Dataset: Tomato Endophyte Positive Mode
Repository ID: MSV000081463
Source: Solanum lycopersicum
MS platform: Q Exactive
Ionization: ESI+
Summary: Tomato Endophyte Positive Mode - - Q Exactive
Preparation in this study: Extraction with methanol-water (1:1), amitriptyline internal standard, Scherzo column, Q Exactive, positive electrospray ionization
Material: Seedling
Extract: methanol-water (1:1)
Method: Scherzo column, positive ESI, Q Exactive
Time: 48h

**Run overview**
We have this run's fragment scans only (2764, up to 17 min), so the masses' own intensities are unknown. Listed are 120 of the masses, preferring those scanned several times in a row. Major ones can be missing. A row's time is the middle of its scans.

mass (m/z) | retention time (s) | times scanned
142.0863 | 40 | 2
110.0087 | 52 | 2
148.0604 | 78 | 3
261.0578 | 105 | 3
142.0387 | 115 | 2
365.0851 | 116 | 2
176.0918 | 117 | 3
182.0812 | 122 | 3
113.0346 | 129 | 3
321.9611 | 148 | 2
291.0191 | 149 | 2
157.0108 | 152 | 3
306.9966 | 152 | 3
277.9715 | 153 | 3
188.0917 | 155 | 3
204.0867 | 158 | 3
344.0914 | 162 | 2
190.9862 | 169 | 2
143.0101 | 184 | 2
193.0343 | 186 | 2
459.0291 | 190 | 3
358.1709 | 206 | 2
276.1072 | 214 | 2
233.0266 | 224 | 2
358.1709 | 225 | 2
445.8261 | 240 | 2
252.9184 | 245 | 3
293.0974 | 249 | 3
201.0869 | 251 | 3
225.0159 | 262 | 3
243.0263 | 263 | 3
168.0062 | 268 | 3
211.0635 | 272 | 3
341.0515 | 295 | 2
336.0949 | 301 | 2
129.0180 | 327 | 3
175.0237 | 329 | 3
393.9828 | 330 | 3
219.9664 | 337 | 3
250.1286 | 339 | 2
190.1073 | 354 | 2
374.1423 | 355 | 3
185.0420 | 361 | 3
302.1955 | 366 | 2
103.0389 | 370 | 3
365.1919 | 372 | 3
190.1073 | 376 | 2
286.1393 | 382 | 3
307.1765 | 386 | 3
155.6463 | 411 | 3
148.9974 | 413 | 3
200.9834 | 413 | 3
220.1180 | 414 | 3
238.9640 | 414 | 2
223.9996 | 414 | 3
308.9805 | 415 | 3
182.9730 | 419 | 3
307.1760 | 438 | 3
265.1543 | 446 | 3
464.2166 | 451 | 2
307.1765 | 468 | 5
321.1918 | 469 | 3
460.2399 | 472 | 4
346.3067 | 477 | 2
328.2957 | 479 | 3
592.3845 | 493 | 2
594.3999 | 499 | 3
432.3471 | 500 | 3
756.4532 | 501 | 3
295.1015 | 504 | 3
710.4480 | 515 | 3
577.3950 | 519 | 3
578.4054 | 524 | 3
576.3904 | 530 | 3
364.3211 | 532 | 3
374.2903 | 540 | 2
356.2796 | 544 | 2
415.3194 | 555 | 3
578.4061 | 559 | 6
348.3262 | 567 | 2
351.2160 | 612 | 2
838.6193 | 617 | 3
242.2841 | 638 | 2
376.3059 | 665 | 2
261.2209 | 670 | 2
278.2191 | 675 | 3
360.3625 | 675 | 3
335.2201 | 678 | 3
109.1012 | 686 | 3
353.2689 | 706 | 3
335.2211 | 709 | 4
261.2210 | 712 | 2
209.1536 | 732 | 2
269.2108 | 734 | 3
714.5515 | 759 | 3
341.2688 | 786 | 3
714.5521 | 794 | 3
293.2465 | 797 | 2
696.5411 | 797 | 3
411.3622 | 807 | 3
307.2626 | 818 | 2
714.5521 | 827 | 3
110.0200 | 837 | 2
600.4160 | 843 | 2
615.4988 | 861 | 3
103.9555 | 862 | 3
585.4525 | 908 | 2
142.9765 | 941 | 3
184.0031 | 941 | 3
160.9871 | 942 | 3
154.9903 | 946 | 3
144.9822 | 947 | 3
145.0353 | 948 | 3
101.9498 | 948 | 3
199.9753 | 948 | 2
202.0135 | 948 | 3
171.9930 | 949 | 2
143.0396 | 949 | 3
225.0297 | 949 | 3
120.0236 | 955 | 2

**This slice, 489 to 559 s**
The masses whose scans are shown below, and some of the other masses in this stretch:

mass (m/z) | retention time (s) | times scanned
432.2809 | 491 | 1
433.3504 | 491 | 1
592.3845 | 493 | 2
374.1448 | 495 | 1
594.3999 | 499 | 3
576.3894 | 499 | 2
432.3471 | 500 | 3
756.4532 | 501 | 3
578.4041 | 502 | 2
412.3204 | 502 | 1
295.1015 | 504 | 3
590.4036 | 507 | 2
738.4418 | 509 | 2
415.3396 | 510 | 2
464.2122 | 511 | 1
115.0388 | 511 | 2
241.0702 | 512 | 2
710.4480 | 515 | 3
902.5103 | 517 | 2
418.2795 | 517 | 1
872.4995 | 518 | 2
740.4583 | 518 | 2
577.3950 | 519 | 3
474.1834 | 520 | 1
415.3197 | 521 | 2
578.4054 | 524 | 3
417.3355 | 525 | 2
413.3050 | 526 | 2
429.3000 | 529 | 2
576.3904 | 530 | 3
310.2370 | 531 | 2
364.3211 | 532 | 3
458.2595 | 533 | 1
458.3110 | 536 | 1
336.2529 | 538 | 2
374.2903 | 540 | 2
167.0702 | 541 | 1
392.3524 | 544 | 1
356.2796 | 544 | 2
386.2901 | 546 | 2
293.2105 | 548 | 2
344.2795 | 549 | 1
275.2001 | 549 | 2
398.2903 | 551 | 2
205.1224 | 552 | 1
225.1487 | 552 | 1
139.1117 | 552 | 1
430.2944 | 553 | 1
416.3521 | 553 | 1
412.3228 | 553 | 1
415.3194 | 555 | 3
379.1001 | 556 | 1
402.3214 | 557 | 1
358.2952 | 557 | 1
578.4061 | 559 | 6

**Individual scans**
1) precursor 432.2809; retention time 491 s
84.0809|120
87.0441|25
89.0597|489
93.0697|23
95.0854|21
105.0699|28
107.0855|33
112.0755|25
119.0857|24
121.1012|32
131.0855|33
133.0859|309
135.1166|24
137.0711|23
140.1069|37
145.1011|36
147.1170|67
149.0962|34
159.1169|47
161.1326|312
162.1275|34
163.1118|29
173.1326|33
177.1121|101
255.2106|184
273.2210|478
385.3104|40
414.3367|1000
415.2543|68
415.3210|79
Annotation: Best ion formula, uncertain: C18H42NO10+.

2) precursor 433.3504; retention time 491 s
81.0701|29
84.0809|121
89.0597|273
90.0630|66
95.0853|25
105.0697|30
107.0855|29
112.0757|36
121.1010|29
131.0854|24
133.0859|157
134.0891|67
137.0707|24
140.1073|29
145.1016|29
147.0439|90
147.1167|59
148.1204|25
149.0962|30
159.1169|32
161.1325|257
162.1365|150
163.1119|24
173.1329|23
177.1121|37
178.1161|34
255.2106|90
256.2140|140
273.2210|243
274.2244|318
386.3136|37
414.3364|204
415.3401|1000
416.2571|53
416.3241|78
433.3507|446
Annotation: Ion formula C27H46NO3+; adduct and structure open. The selected precursor is its M+1 isotope peak.

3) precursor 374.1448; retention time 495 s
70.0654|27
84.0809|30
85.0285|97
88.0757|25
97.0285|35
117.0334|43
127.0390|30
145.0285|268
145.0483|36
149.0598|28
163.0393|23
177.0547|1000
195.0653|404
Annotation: [M+NH4]+ of C16H20O9; a weak lead is COc1cc(C=CC(=O)O)ccc1OC1OC(CO)C(O)C(O)C1O or something close to it. Confidence 0.61.
Peak assignments: 195.0653 C10H11O4+; 177.0547 C10H9O3+; 145.0285 C9H5O2+; 117.0334 C8H5O+; 85.0285 C4H5O2+

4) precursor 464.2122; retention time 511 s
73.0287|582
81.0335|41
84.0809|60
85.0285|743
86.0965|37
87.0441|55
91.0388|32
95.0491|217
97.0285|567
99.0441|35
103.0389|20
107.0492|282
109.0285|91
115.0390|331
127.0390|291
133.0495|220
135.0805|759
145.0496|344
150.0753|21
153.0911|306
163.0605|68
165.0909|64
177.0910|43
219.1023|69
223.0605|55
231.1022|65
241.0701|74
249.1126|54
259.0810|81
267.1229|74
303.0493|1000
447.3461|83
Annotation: Likely formula C20H30O11 ([M+NH4]+, ion C20H34NO11+). Confidence 0.96.
Peak assignments: 267.1229 C14H19O5+; 259.0810 C11H15O7+; 249.1126 C14H17O4+; 241.0701 C11H13O6+; 231.1022 C14H15O3+; 223.0605 C11H11O5+; 219.1023 C13H15O3+; 177.0910 C11H13O2+; 165.0909 C10H13O2+; 163.0605 C6H11O5+; 153.0911 C9H13O2+; 145.0496 C6H9O4+; 135.0805 C9H11O+; 133.0495 C5H9O4+; 127.0390 C6H7O3+; 115.0390 C5H7O3+; 109.0285 C6H5O2+; 107.0492 C7H7O+; 97.0285 C5H5O2+; 95.0491 C6H7O+; 87.0441 C4H7O2+; 85.0285 C4H5O2+; 81.0335 C5H5O+; 73.0287 C3H5O2+

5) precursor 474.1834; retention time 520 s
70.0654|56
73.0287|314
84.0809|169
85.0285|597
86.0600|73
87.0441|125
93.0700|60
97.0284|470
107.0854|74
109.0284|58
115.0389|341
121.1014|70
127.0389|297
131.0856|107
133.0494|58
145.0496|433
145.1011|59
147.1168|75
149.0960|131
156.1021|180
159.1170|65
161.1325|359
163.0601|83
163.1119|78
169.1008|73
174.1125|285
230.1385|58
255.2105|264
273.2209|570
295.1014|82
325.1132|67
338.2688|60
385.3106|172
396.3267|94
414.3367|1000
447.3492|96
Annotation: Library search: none. No formula scored well. Fragments with one fitting formula: 174.1125 C8H16NO3+, 169.1008 C13H13+, 163.1119 C11H15O+, 161.1325 C12H17+, 159.1170 C12H15+, 156.1021 C8H14NO2+, 149.0960 C10H13O+, 147.1168 C11H15+, 145.1011 C11H13+, 131.0856 C10H11+, 127.0389 C6H7O3+, 121.1014 C9H13+, 115.0389 C5H7O3+, 109.0284 C6H5O2+, 107.0854 C8H11+, 97.0284 C5H5O2+, 93.0700 C7H9+, 87.0441 C4H7O2+, 86.0600 C4H8NO+, 85.0285 C4H5O2+, 84.0809 C5H10N+, 73.0287 C3H5O2+, 70.0654 C4H8N+.

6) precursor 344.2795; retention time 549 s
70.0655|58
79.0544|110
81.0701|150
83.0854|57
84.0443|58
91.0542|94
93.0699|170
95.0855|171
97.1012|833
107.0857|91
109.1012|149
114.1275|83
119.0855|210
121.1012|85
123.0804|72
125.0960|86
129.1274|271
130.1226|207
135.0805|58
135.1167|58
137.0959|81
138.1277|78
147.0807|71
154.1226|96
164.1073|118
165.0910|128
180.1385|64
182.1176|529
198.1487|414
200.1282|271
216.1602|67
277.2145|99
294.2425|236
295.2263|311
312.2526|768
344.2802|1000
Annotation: Ion formula C19H38NO4+; adduct and structure open. Confidence 0.97.
Peak assignments: 344.2802 C19H38NO4+ precursor; 312.2526 C18H34NO3+ loss of CH4O; 295.2263 C18H31O3+; 294.2425 C18H32NO2+; 216.1602 C11H22NO3+; 200.1282 C10H18NO3+; 198.1487 C11H20NO2+; 182.1176 C10H16NO2+; 180.1385 C11H18NO+; 165.0910 C10H13O2+; 164.1073 C10H14NO+; 154.1226 C9H16NO+; 147.0807 C10H11O+; 138.1277 C9H16N+; 137.0959 C9H13O+; 135.1167 C10H15+; 135.0805 C9H11O+; 130.1226 C7H16NO+; 129.1274 C8H17O+; 125.0960 C8H13O+; 123.0804 C8H11O+; 121.1012 C9H13+; 119.0855 C9H11+; 114.1275 C7H16N+; 109.1012 C8H13+; 107.0857 C8H11+; 97.1012 C7H13+; 95.0855 C7H11+; 93.0699 C7H9+; 91.0542 C7H7+; 84.0443 C4H6NO+; 83.0854 C6H11+; 81.0701 C6H9+; 79.0544 C6H7+; 70.0655 C4H8N+

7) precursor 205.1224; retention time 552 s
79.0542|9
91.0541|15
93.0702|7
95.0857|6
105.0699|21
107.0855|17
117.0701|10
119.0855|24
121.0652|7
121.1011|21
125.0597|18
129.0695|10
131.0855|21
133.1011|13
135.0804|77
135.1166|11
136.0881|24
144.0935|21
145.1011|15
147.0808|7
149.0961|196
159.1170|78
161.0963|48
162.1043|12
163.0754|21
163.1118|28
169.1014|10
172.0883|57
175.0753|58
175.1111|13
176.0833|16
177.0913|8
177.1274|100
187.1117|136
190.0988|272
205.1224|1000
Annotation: Ion formula C13H17O2+; adduct and structure open. Confidence 1.00.
Peak assignments: 205.1224 C13H17O2+ precursor; 190.0988 C12H14O2+•; 187.1117 C13H15O+ loss of H2O; 177.1274 C12H17O+ loss of CO; 175.1111 C12H15O+ loss of CH2O; 175.0753 C11H11O2+ loss of C2H6; 172.0883 C12H12O+•; 163.1118 C11H15O+ loss of C2H2O; 163.0754 C10H11O2+ loss of C3H6; 161.0963 C11H13O+ loss of C2H4O; 159.1170 C12H15+ loss of CH2O2; 149.0961 C10H13O+ loss of C3H4O; 145.1011 C11H13+ loss of C2H4O2; 135.0804 C9H11O+ loss of C4H6O; 133.1011 C10H13+ loss of C3H4O2; 131.0855 C10H11+ loss of C3H6O2; 125.0597 C7H9O2+ loss of C6H8; 121.1011 C9H13+ loss of C4H4O2; 119.0855 C9H11+ loss of C4H6O2; 107.0855 C8H11+ loss of C5H6O2; 105.0699 C8H9+; 91.0541 C7H7+

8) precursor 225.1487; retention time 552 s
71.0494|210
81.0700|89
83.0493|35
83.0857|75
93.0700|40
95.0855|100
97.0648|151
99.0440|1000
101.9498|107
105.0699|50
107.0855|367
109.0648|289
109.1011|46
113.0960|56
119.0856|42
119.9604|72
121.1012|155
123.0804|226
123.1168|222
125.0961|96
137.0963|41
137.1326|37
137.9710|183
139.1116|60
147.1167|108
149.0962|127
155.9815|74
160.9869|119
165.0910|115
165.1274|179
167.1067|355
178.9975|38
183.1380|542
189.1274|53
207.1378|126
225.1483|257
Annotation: Ion formula C13H21O3+; adduct and structure open. Confidence 1.00.
Peak assignments: 225.1483 C13H21O3+ precursor; 207.1378 C13H19O2+ loss of H2O; 189.1274 C13H17O+ loss of 2 H2O; 183.1380 C11H19O2+ loss of C2H2O; 167.1067 C10H15O2+ loss of C3H6O; 165.1274 C11H17O+ loss of C2H4O2; 165.0910 C10H13O2+ loss of C3H8O; 149.0962 C10H13O+ loss of C3H8O2; 147.1167 C11H15+ loss of C2H6O3; 139.1116 C9H15O+ loss of C4H6O2; 137.0963 C9H13O+ loss of C4H8O2; 125.0961 C8H13O+; 123.1168 C9H15+; 123.0804 C8H11O+; 121.1012 C9H13+; 119.0856 C9H11+; 113.0960 C7H13O+; 109.1011 C8H13+; 109.0648 C7H9O+; 107.0855 C8H11+; 105.0699 C8H9+; 99.0440 C5H7O2+; 97.0648 C6H9O+; 95.0855 C7H11+; 83.0857 C6H11+; 81.0700 C6H9+; 71.0494 C4H7O+

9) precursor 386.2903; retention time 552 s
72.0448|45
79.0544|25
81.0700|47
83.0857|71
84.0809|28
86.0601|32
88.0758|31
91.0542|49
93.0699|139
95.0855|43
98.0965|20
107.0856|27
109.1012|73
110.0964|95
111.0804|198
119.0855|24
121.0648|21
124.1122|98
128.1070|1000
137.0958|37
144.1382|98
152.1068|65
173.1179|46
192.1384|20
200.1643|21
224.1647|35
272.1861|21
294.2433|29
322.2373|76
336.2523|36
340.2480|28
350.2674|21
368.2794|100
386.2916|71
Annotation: Likely formula C21H39NO5 ([M+H]+, ion C21H40NO5+). Confidence 0.89.
Peak assignments: 386.2916 C21H40NO5+ precursor; 368.2794 C21H38NO4+ loss of H2O; 322.2373 C19H32NO3+; 173.1179 C9H17O3+; 152.1068 C9H14NO+; 144.1382 C8H18NO+; 128.1070 C7H14NO+; 124.1122 C8H14N+; 111.0804 C7H11O+; 110.0964 C7H12N+; 109.1012 C8H13+; 95.0855 C7H11+; 93.0699 C7H9+; 91.0542 C7H7+; 83.0857 C6H11+; 81.0700 C6H9+; 72.0448 C3H6NO+

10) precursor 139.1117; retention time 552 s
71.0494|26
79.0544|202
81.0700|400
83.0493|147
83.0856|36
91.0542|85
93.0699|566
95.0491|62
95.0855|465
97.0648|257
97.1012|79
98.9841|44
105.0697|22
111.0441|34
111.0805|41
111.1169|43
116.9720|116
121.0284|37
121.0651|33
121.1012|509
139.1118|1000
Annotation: Ion formula C9H15O+; adduct and structure open. Confidence 1.00.
Peak assignments: 139.1118 C9H15O+ precursor; 121.1012 C9H13+ loss of H2O; 111.1169 C8H15+ loss of CO; 111.0805 C7H11O+ loss of C2H4; 97.1012 C7H13+ loss of C2H2O; 97.0648 C6H9O+ loss of C3H6; 95.0855 C7H11+ loss of C2H4O; 95.0491 C6H7O+ loss of C3H8; 93.0699 C7H9+ loss of C2H6O; 91.0542 C7H7+; 83.0856 C6H11+ loss of C3H4O; 83.0493 C5H7O+ loss of C4H8; 81.0700 C6H9+ loss of C3H6O; 79.0544 C6H7+ loss of C3H8O; 71.0494 C4H7O+ loss of C5H8

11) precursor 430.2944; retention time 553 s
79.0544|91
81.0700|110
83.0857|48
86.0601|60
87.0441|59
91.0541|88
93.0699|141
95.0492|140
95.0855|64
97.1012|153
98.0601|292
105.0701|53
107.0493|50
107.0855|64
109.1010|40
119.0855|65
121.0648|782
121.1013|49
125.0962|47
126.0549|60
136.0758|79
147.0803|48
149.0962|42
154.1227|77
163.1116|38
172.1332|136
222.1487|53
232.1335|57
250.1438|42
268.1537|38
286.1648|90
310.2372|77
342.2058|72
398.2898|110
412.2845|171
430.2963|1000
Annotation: Best ion formula, uncertain: C26H40NO4+. Confidence 0.70.
Peak assignments: 430.2963 C26H40NO4+ precursor; 412.2845 C26H38NO3+ loss of H2O; 342.2058 C21H28NO3+ loss of C5H12O; 310.2372 C18H32NO3+; 268.1537 C14H22NO4+; 250.1438 C14H20NO3+; 232.1335 C14H18NO2+; 222.1487 C13H20NO2+; 172.1332 C9H18NO2+; 163.1116 C11H15O+; 154.1227 C9H16NO+; 149.0962 C10H13O+; 147.0803 C10H11O+; 136.0758 C8H10NO+; 126.0549 C6H8NO2+; 125.0962 C8H13O+; 121.1013 C9H13+; 121.0648 C8H9O+; 119.0855 C9H11+; 109.1010 C8H13+; 107.0855 C8H11+; 107.0493 C7H7O+; 105.0701 C8H9+; 98.0601 C5H8NO+; 97.1012 C7H13+; 95.0855 C7H11+; 95.0492 C6H7O+; 93.0699 C7H9+; 91.0541 C7H7+; 87.0441 C4H7O2+; 86.0601 C4H8NO+; 83.0857 C6H11+; 81.0700 C6H9+; 79.0544 C6H7+

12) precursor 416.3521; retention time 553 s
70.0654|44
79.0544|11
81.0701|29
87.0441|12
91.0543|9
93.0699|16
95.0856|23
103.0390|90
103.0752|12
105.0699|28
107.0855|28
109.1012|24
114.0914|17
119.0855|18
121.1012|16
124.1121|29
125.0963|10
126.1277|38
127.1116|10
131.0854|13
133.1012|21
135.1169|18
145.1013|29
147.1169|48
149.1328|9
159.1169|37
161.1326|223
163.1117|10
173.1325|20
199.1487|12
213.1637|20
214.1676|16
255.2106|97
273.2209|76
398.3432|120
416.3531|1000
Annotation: Tomatidine, C27H45NO2, [M+H]+, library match (level 2). SMILES C1CC2CC(O)CCC2(C)C2CCC3(C)C(CC4OC5(CCC(C)CN5)C(C)C43)C12 Regioisomers cannot be ruled out by MS2.
Peak assignments: 416.3531 C27H46NO2+ precursor; 398.3432 C27H44NO+ loss of H2O; 273.2209 C19H29O+; 255.2106 C19H27+; 213.1637 C16H21+; 199.1487 C15H19+; 173.1325 C13H17+; 163.1117 C11H15O+; 161.1326 C12H17+; 159.1169 C12H15+; 149.1328 C11H17+; 147.1169 C11H15+; 145.1013 C11H13+; 135.1169 C10H15+; 133.1012 C10H13+; 131.0854 C10H11+; 126.1277 C8H16N+; 124.1121 C8H14N+; 121.1012 C9H13+; 119.0855 C9H11+; 114.0914 C6H12NO+; 109.1012 C8H13+; 107.0855 C8H11+; 105.0699 C8H9+; 95.0856 C7H11+; 93.0699 C7H9+; 91.0543 C7H7+; 81.0701 C6H9+; 79.0544 C6H7+; 70.0654 C4H8N+

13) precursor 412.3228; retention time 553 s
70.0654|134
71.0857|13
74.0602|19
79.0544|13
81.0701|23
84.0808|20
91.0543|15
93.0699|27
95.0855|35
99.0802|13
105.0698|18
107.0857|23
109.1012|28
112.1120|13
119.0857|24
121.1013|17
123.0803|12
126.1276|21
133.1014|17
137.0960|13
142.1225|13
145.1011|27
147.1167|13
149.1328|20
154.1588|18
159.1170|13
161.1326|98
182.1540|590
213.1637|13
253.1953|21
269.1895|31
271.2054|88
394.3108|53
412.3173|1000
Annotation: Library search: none. No formula scored well. Fragments with one fitting formula: 161.1326 C12H17+, 95.0855 C7H11+, 70.0654 C4H8N+.

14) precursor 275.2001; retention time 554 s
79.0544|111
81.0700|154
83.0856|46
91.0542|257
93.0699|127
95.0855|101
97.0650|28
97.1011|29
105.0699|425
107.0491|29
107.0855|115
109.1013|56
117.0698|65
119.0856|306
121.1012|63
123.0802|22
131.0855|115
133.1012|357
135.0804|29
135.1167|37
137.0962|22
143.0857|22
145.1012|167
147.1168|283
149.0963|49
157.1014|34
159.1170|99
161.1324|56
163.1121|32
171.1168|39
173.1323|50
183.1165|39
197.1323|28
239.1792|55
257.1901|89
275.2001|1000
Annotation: Ion formula C18H27O2+; adduct and structure open. Confidence 1.00. Class: Fatty Acyls.
Peak assignments: 275.2001 C18H27O2+ precursor; 257.1901 C18H25O+ loss of H2O; 239.1792 C18H23+ loss of 2 H2O; 197.1323 C15H17+; 173.1323 C13H17+; 171.1168 C13H15+; 163.1121 C11H15O+; 161.1324 C12H17+; 159.1170 C12H15+; 157.1014 C12H13+; 149.0963 C10H13O+; 147.1168 C11H15+; 145.1012 C11H13+; 143.0857 C11H11+; 137.0962 C9H13O+; 135.1167 C10H15+; 135.0804 C9H11O+; 133.1012 C10H13+; 131.0855 C10H11+; 123.0802 C8H11O+; 121.1012 C9H13+; 119.0856 C9H11+; 117.0698 C9H9+; 109.1013 C8H13+; 107.0855 C8H11+; 107.0491 C7H7O+; 105.0699 C8H9+; 97.1011 C7H13+; 97.0650 C6H9O+; 95.0855 C7H11+; 93.0699 C7H9+; 91.0542 C7H7+; 83.0856 C6H11+; 81.0700 C6H9+; 79.0544 C6H7+

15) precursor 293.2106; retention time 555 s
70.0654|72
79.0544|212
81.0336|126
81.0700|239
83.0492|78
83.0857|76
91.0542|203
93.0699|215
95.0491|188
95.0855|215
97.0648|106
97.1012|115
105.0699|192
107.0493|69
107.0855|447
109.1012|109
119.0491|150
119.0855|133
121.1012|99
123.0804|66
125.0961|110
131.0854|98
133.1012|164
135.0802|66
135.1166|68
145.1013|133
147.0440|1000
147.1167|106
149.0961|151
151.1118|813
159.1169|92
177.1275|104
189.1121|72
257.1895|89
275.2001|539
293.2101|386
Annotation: Ion formula C18H29O3+; adduct and structure open. Confidence 1.00.
Peak assignments: 293.2101 C18H29O3+ precursor; 275.2001 C18H27O2+ loss of H2O; 257.1895 C18H25O+ loss of 2 H2O; 177.1275 C12H17O+; 159.1169 C12H15+; 151.1118 C10H15O+; 149.0961 C10H13O+; 147.1167 C11H15+; 147.0440 C9H7O2+; 145.1013 C11H13+; 135.1166 C10H15+; 135.0802 C9H11O+; 133.1012 C10H13+; 131.0854 C10H11+; 125.0961 C8H13O+; 123.0804 C8H11O+; 121.1012 C9H13+; 119.0855 C9H11+; 119.0491 C8H7O+; 109.1012 C8H13+; 107.0855 C8H11+; 107.0493 C7H7O+; 105.0699 C8H9+; 97.1012 C7H13+; 97.0648 C6H9O+; 95.0855 C7H11+; 95.0491 C6H7O+; 93.0699 C7H9+; 91.0542 C7H7+; 83.0857 C6H11+; 83.0492 C5H7O+; 81.0700 C6H9+; 81.0336 C5H5O+; 79.0544 C6H7+

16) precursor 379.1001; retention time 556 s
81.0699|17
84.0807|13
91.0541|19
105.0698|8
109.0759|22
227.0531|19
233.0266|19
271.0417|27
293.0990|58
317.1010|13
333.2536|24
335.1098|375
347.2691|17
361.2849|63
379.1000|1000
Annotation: Likely formula C16H20O9 ([M+Na]+, ion C16H20NaO9+). Confidence 0.84.
Peak assignments: 379.1000 C16H20NaO9+ precursor; 335.1098 C15H20NaO7+ loss of CO2; 293.0990 C13H18NaO6+ loss of C3H2O3; 271.0417 C9H12NaO8+; 233.0266 C6H10NaO8+; 227.0531 C8H12NaO6+; 91.0541 C7H7+; 81.0699 C6H9+
Candidates for C16H20O9 [M+Na]+, with the chance of each: O=C(O)CC(=O)OCC1OC(OCc2ccccc2)C(O)C(O)C1O, p=0.49; not listed, p=0.51

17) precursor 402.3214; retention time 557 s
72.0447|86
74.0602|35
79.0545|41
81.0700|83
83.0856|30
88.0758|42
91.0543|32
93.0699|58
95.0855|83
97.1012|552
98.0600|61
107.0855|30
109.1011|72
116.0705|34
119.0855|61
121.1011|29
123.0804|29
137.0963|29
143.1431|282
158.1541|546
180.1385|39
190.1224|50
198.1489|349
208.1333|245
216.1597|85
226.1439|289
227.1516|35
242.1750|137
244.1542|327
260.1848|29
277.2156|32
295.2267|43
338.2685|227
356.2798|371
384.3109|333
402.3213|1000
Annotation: Best ion formula, uncertain: C22H44NO5+. Confidence 0.50.
Peak assignments: 402.3213 C22H44NO5+ precursor; 384.3109 C22H42NO4+ loss of H2O; 356.2798 C20H38NO4+ loss of C2H6O; 338.2685 C20H36NO3+; 260.1848 C13H26NO4+; 244.1542 C12H22NO4+; 242.1750 C13H24NO3+; 216.1597 C11H22NO3+; 208.1333 C12H18NO2+; 198.1489 C11H20NO2+; 190.1224 C12H16NO+; 180.1385 C11H18NO+; 158.1541 C9H20NO+; 143.1431 C9H19O+; 137.0963 C9H13O+; 123.0804 C8H11O+; 121.1011 C9H13+; 119.0855 C9H11+; 116.0705 C5H10NO2+; 109.1011 C8H13+; 107.0855 C8H11+; 98.0600 C5H8NO+; 97.1012 C7H13+; 95.0855 C7H11+; 93.0699 C7H9+; 91.0543 C7H7+; 88.0758 C4H10NO+; 83.0856 C6H11+; 81.0700 C6H9+; 79.0545 C6H7+; 74.0602 C3H8NO+; 72.0447 C3H6NO+

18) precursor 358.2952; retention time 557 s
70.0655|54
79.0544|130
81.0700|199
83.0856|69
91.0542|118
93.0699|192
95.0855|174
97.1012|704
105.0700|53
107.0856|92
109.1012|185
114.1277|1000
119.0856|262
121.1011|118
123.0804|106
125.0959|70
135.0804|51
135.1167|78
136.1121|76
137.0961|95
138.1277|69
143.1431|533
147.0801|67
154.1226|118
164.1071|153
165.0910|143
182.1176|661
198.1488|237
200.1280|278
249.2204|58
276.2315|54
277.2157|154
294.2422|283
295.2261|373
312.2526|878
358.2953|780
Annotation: Ion formula C20H40NO4+; adduct and structure open. A better scan would help confirm this. Confidence 0.94.
Peak assignments: 358.2953 C20H40NO4+ precursor; 312.2526 C18H34NO3+ loss of C2H6O; 295.2261 C18H31O3+; 294.2422 C18H32NO2+; 277.2157 C18H29O2+; 276.2315 C18H30NO+; 249.2204 C17H29O+; 200.1280 C10H18NO3+; 198.1488 C11H20NO2+; 182.1176 C10H16NO2+; 165.0910 C10H13O2+; 164.1071 C10H14NO+; 154.1226 C9H16NO+; 147.0801 C10H11O+; 143.1431 C9H19O+; 138.1277 C9H16N+; 137.0961 C9H13O+; 136.1121 C9H14N+; 135.1167 C10H15+; 135.0804 C9H11O+; 125.0959 C8H13O+; 123.0804 C8H11O+; 121.1011 C9H13+; 119.0856 C9H11+; 114.1277 C7H16N+; 109.1012 C8H13+; 107.0856 C8H11+; 105.0700 C8H9+; 97.1012 C7H13+; 95.0855 C7H11+; 93.0699 C7H9+; 91.0542 C7H7+; 83.0856 C6H11+; 81.0700 C6H9+; 79.0544 C6H7+; 70.0655 C4H8N+

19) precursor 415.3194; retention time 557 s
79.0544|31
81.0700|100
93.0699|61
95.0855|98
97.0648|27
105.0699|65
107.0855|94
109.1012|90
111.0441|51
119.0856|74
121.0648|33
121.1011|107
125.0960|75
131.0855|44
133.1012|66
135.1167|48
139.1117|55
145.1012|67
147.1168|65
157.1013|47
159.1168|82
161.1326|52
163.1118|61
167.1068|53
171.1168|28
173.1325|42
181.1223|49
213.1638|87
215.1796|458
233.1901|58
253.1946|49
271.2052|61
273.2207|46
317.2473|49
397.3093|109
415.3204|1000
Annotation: Ion formula C27H43O3+; adduct and structure open. Confidence 1.00.
Peak assignments: 415.3204 C27H43O3+ precursor; 397.3093 C27H41O2+ loss of H2O; 317.2473 C21H33O2+ loss of C6H10O; 273.2207 C19H29O+; 271.2052 C19H27O+; 253.1946 C19H25+; 233.1901 C16H25O+; 215.1796 C16H23+; 213.1638 C16H21+; 181.1223 C11H17O2+; 173.1325 C13H17+; 171.1168 C13H15+; 167.1068 C10H15O2+; 163.1118 C11H15O+; 161.1326 C12H17+; 159.1168 C12H15+; 157.1013 C12H13+; 147.1168 C11H15+; 145.1012 C11H13+; 139.1117 C9H15O+; 135.1167 C10H15+; 133.1012 C10H13+; 131.0855 C10H11+; 125.0960 C8H13O+; 121.1011 C9H13+; 121.0648 C8H9O+; 119.0856 C9H11+; 111.0441 C6H7O2+; 109.1012 C8H13+; 107.0855 C8H11+; 105.0699 C8H9+; 97.0648 C6H9O+; 95.0855 C7H11+; 93.0699 C7H9+; 81.0700 C6H9+; 79.0544 C6H7+

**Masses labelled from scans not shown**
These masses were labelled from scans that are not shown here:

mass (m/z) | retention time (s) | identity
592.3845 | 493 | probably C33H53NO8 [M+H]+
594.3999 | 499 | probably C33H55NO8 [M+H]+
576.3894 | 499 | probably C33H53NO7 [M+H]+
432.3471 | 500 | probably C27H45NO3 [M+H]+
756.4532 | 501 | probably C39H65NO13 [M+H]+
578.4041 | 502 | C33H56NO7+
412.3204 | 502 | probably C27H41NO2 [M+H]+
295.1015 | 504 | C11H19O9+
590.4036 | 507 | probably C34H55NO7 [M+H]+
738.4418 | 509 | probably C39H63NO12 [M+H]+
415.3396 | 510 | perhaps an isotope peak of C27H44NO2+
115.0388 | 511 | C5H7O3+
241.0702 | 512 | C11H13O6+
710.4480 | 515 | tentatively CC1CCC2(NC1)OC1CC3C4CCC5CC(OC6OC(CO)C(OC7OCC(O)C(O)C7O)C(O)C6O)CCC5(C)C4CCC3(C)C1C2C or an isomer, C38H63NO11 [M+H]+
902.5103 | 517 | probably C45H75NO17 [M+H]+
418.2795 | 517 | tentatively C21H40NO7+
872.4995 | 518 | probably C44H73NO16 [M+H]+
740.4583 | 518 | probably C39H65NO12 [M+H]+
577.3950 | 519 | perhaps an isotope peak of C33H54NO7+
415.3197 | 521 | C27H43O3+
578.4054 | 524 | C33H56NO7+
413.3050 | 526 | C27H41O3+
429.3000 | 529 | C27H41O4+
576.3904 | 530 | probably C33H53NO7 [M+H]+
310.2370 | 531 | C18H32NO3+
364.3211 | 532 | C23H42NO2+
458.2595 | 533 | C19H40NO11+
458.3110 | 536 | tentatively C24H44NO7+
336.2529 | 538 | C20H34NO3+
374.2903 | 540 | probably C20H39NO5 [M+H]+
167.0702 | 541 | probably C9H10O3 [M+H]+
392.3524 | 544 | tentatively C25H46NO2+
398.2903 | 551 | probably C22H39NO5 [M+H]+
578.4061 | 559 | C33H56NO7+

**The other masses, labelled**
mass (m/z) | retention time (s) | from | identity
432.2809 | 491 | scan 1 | tentatively C18H42NO10+
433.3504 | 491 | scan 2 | perhaps an isotope peak of C27H46NO3+
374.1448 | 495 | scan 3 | tentatively COc1cc(C=CC(=O)O)ccc1OC1OC(CO)C(O)C(O)C1O or an isomer, C16H20O9 [M+NH4]+
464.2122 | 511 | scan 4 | probably C20H30O11 [M+NH4]+
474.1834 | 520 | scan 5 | not assigned
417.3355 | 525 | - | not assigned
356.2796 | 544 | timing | probably [M+H-H2O]+ of the molecule that gives 374.2903 (C20H39NO5)
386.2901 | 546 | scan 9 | probably C21H39NO5 [M+H]+
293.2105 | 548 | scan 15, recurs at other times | C18H29O3+ (perhaps background, or a peak's tail)
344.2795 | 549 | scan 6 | C19H38NO4+
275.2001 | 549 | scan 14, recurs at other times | C18H27O2+ (perhaps background, or a peak's tail)
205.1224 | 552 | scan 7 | C13H17O2+
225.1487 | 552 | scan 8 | C13H21O3+
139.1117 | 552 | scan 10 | C9H15O+
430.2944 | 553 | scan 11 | tentatively C26H40NO4+
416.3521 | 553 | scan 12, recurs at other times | putatively Tomatidine, C27H45NO2 [M+H]+ (perhaps background, or a peak's tail)
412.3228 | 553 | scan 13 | not assigned
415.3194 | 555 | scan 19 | C27H43O3+
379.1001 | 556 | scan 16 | probably C16H20O9 [M+Na]+
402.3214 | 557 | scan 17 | tentatively C22H44NO5+
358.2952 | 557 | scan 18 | probably C20H40NO4+

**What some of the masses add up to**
- At 540 s, 2 masses probably come from one molecule, C20H39NO5: 374.2903 [M+H]+ and 356.2796 [M+H-H2O]+.